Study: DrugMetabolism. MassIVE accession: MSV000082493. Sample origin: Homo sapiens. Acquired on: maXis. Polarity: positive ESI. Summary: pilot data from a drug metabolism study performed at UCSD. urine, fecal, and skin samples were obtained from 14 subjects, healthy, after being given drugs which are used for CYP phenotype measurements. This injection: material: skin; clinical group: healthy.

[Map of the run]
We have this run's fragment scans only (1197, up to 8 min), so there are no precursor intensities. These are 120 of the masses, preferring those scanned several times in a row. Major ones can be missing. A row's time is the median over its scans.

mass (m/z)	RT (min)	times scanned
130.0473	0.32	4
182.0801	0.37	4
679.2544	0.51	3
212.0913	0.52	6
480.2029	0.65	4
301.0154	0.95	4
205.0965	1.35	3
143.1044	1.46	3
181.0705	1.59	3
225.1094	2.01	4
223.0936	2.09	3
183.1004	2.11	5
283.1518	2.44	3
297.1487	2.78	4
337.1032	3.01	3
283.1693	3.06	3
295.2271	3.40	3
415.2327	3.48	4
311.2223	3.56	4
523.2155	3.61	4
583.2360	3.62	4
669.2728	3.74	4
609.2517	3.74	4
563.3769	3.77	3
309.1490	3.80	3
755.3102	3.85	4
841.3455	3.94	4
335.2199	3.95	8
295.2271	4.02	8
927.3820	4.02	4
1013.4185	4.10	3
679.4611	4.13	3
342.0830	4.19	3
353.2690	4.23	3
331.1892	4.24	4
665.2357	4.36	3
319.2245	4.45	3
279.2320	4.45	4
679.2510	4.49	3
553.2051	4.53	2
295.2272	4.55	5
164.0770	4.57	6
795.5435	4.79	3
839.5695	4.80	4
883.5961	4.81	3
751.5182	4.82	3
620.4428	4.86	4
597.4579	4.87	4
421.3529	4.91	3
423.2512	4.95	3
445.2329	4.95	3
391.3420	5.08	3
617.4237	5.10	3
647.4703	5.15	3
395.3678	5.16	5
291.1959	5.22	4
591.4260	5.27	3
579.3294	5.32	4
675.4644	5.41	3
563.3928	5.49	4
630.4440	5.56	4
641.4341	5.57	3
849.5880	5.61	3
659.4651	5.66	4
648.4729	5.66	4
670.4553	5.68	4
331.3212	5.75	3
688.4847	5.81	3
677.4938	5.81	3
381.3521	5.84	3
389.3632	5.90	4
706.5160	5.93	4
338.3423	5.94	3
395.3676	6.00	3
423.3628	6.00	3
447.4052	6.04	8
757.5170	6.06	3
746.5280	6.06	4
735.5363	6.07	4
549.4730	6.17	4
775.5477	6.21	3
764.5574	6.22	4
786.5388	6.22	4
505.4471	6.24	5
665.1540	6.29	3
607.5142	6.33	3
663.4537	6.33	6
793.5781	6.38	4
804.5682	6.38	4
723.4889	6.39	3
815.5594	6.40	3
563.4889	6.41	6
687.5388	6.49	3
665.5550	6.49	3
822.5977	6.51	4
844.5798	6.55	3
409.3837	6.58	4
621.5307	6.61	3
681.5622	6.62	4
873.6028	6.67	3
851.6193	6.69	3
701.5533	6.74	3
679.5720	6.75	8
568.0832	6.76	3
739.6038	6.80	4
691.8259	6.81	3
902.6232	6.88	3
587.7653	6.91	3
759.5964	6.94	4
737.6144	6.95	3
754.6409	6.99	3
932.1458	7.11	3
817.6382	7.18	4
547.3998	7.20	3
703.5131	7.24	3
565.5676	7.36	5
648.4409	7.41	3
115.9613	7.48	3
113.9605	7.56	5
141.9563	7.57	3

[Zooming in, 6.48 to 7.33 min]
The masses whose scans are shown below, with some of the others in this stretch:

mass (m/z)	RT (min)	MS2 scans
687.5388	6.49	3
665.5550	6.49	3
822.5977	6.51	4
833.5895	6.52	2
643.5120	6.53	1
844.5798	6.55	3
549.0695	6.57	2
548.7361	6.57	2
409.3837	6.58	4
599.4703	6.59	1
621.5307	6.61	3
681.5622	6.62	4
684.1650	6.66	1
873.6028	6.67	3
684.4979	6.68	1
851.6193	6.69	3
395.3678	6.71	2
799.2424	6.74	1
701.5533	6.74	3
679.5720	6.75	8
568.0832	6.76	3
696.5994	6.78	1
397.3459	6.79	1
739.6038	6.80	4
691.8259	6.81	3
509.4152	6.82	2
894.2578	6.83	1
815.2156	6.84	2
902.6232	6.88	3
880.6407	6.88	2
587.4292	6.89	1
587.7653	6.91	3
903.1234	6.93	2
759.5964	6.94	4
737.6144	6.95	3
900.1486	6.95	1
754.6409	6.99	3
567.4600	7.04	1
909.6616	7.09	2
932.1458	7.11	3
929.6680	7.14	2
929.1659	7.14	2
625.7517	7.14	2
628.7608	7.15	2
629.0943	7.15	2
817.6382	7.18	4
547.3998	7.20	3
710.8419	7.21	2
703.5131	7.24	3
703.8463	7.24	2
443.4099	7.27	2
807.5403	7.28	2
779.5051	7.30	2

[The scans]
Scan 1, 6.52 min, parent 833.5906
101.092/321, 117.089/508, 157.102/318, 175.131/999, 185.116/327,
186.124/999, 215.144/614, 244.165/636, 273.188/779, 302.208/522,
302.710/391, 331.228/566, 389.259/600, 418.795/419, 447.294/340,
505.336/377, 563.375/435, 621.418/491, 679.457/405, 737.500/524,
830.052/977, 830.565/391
A weak lead: PC 40:7, C48H82NO8P, [M+H]+. The selected precursor is its M+1 isotope peak. Estimated probability 0.61.

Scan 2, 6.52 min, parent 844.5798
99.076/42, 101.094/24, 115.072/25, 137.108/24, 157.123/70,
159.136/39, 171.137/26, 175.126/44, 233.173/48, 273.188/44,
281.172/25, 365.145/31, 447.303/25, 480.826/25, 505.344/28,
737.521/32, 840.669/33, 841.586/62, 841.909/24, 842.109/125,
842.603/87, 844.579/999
Fragments with one fitting formula: 137.108 C8H13N2+. Formula: undetermined. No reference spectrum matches.

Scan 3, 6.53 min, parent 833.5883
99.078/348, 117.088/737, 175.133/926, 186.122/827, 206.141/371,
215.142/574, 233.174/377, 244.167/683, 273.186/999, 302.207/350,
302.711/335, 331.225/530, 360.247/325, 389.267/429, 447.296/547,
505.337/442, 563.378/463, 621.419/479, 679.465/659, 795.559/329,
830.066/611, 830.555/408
A weak lead: PC 40:7, C48H82NO8P, [M+H]+. The selected precursor is its M+1 isotope peak. Estimated probability 0.53.

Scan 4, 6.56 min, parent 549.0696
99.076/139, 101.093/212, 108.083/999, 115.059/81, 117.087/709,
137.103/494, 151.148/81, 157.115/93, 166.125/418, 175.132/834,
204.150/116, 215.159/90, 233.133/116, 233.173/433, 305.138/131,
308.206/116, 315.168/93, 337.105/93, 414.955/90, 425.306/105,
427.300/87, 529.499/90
Fragments with one fitting formula: 151.148 C11H19+. Formula: undetermined. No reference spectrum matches.

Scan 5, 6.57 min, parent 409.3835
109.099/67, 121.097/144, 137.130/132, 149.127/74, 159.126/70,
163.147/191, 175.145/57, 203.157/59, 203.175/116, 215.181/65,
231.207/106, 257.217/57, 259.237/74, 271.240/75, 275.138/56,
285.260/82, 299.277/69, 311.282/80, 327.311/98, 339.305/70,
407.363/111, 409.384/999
Composition C30H49+; not identified further. This scan alone may not settle the call.

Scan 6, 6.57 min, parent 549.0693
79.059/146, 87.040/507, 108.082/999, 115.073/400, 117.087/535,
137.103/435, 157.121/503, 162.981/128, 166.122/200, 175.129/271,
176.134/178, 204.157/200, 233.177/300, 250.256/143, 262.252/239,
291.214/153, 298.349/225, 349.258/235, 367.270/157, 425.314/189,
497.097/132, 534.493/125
Fragments with one fitting formula: 108.082 C7H10N+. Formula: undetermined. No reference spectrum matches.

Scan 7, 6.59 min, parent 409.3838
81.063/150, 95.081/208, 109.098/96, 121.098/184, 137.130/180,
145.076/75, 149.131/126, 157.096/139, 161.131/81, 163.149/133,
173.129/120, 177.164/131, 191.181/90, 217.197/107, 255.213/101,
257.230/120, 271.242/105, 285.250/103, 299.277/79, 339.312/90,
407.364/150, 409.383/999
Ion formula probably C30H49+.

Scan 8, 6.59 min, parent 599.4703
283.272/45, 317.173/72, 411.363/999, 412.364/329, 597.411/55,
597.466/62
Likely formula C38H62O5 ([M+H]+, ion C38H63O5+). This scan alone may not settle the call. Estimated probability 0.72.
Fragment ions: 411.363 C29H47O+; 317.173 C19H25O4+
Chance of each structure for C38H62O5 [M+H]+: CCC(CCC(C)C1CCC2C3C(=O)C=C4CC(OC(=O)CCCCCCCC(=O)O)CCC4(C)C3CCC12C)C(C)C (in silico) 13%; not listed 87%

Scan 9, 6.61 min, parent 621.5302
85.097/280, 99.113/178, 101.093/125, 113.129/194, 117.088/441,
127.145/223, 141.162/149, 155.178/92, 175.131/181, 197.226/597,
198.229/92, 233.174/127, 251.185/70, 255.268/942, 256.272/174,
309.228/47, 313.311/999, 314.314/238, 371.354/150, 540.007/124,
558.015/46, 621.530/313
Likely formula C35H72O8 ([M+H]+, ion C35H73O8+). Estimated probability 0.92. Class: Organooxygen compounds.
Fragment ions: 621.530 precursor; 371.354 C23H47O3+; 313.311 C20H41O2+; 309.228 C15H33O6+; 255.268 C17H35O+; 251.185 C12H27O5+; 233.174 C12H25O4+; 197.226 C14H29+; 175.131 C9H19O3+; 155.178 C11H23+; 141.162 C10H21+
Chance of each structure for C35H72O8 [M+H]+: CCCCCCCCCCCCCCOCC(C)OCC(C)OCC(C)OCC(C)OCC(C)OCC(C)OCC(C)O (in silico) 14%; not listed 86%

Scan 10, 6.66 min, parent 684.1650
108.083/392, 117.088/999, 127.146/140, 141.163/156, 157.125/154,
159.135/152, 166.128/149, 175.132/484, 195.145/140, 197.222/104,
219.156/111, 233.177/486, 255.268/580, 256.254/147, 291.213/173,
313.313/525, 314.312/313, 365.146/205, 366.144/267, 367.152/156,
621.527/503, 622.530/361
Fragments with one fitting formula: 141.163 C10H21+, 127.146 C9H19+. Formula: undetermined. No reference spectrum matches.

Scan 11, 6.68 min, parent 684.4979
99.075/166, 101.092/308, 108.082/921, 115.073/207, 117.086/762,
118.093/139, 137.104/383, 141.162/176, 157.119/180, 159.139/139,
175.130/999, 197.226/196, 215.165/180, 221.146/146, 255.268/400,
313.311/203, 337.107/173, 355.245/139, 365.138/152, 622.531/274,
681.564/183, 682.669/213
Fragments with one fitting formula: 159.139 C9H19O2+, 141.162 C10H21+. Formula: undetermined. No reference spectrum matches.

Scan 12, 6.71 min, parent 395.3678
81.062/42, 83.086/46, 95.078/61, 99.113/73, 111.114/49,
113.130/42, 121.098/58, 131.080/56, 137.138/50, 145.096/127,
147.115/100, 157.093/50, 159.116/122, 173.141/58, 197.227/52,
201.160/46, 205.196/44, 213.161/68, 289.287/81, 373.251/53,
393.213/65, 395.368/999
Ion formula probably C29H47+. This scan alone may not settle the call.

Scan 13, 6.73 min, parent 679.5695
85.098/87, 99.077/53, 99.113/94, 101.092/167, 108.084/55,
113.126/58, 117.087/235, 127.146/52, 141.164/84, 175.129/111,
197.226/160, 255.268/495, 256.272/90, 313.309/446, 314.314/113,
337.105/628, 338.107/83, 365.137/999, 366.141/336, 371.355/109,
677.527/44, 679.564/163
Ion formula probably C38H79O9+.

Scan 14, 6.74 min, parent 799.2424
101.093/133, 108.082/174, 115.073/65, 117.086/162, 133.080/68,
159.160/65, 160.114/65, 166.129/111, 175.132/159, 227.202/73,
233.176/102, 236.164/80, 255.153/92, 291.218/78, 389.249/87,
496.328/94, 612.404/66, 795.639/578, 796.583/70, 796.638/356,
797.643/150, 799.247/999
Fragments with one fitting formula: 159.160 C7H19N4+, 108.082 C7H10N+. Formula: undetermined. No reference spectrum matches.

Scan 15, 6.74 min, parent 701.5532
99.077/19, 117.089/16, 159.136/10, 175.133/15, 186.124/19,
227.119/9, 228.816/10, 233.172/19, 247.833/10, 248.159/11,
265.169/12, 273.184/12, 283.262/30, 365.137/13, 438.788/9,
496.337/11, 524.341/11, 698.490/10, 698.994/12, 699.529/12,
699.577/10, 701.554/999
Ion formula probably C38H78NaO9+. This ion alone may not settle the call.

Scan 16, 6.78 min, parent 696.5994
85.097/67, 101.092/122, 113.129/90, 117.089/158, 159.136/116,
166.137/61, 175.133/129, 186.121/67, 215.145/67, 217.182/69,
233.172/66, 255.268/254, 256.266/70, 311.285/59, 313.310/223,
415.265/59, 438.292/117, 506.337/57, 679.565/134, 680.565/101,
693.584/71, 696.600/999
Ion formula probably C38H82NO9+. This ion alone may not settle the call.

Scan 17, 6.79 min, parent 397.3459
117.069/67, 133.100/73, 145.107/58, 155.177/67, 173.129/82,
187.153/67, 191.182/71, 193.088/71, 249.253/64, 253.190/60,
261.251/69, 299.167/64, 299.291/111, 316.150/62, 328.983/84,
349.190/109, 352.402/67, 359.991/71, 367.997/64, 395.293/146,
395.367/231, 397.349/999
Ion formula probably C28H45O+. This scan alone may not settle the call.

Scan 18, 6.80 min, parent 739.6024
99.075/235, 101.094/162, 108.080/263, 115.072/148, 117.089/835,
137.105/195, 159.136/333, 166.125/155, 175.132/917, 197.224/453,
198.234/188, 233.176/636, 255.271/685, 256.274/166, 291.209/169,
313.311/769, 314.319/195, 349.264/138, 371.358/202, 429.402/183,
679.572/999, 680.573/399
Formula: undetermined. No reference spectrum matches.

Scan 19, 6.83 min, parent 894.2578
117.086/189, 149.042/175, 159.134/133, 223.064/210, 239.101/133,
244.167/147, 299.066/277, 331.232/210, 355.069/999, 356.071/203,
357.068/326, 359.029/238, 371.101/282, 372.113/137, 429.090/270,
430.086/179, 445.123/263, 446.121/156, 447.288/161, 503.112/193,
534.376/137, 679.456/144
Likely siloxane background ion. This scan alone may not settle the call. Estimated probability 0.93.

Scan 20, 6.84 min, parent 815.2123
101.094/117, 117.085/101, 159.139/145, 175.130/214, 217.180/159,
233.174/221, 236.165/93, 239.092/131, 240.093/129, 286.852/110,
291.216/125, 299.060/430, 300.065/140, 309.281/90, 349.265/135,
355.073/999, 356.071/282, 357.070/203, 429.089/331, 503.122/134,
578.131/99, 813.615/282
Likely siloxane background ion. This scan alone may not settle the call. Estimated probability 0.93.

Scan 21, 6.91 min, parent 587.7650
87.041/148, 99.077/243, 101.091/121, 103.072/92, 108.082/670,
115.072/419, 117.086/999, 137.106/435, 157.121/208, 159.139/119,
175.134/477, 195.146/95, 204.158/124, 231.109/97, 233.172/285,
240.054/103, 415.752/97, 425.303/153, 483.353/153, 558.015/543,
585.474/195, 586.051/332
Fragments with one fitting formula: 159.139 C9H19O2+, 108.082 C7H10N+. Formula: undetermined. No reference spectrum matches.

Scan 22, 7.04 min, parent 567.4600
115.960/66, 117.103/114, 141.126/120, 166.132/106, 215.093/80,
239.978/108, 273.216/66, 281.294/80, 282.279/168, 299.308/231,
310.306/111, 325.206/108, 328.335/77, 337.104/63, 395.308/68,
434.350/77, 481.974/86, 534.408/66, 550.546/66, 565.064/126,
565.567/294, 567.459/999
Fragments with one fitting formula: 117.103 C5H13N2O+. Formula: undetermined. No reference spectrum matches.

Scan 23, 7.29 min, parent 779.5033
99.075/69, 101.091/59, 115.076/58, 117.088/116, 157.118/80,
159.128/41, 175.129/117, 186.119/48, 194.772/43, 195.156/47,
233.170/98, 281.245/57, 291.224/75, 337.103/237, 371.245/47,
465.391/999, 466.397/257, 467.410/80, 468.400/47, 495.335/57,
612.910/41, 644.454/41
Ion formula probably C42H77KO8P+. This ion alone may not settle the call. Estimated probability 0.63.
Fragment ions: 465.391 C29H53O4+; 281.245 C18H33O2+; 115.076 C6H11O2+

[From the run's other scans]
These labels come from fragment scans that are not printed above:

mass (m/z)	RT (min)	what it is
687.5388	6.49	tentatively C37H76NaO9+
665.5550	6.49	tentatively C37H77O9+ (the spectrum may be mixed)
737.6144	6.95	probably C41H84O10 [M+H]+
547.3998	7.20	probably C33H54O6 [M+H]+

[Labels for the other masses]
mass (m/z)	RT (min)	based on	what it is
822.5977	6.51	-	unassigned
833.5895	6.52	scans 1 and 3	perhaps an isotope peak of C48H83NO8P+
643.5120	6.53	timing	probably [M+Na]+ of the molecule that gives 621.5307 (C35H72O8)
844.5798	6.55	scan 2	unassigned
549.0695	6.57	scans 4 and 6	unassigned
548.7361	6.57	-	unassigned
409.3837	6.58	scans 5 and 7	probably C30H49+
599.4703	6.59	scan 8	probably C38H62O5 [M+H]+
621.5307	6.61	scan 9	probably C35H72O8 [M+H]+
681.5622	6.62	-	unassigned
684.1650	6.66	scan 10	unassigned
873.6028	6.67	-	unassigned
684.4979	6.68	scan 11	unassigned
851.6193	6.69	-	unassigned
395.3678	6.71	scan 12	tentatively C29H47+
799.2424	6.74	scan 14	unassigned
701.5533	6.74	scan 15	tentatively C38H78NaO9+
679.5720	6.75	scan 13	tentatively C38H79O9+
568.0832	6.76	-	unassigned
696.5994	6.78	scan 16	tentatively C38H82NO9+
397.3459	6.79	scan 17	tentatively C28H45O+
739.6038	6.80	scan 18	unassigned
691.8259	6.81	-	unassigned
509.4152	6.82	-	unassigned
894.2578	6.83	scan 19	probably a siloxane background ion
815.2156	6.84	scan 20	probably a siloxane background ion
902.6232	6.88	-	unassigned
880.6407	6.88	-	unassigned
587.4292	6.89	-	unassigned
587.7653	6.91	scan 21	unassigned
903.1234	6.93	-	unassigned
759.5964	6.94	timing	probably [M+Na]+ of the molecule that gives 737.6144 (C41H84O10)
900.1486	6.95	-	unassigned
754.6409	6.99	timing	probably [M+NH4]+ of the molecule that gives 737.6144 (C41H84O10)
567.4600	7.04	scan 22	unassigned
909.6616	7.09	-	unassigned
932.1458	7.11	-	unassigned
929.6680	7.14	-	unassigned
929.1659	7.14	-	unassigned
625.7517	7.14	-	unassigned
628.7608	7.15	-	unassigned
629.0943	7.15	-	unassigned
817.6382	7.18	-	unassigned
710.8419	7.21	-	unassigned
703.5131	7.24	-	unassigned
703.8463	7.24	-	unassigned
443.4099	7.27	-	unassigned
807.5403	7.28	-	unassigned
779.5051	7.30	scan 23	tentatively C42H77KO8P+

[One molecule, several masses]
- At 6.61 min, 2 masses probably come from one molecule, C35H72O8: 621.5307 [M+H]+ and 643.5120 [M+Na]+.
- At 6.95 min, 3 masses probably come from one molecule, C41H84O10: 737.6144 [M+H]+, 759.5964 [M+Na]+ and 754.6409 [M+NH4]+.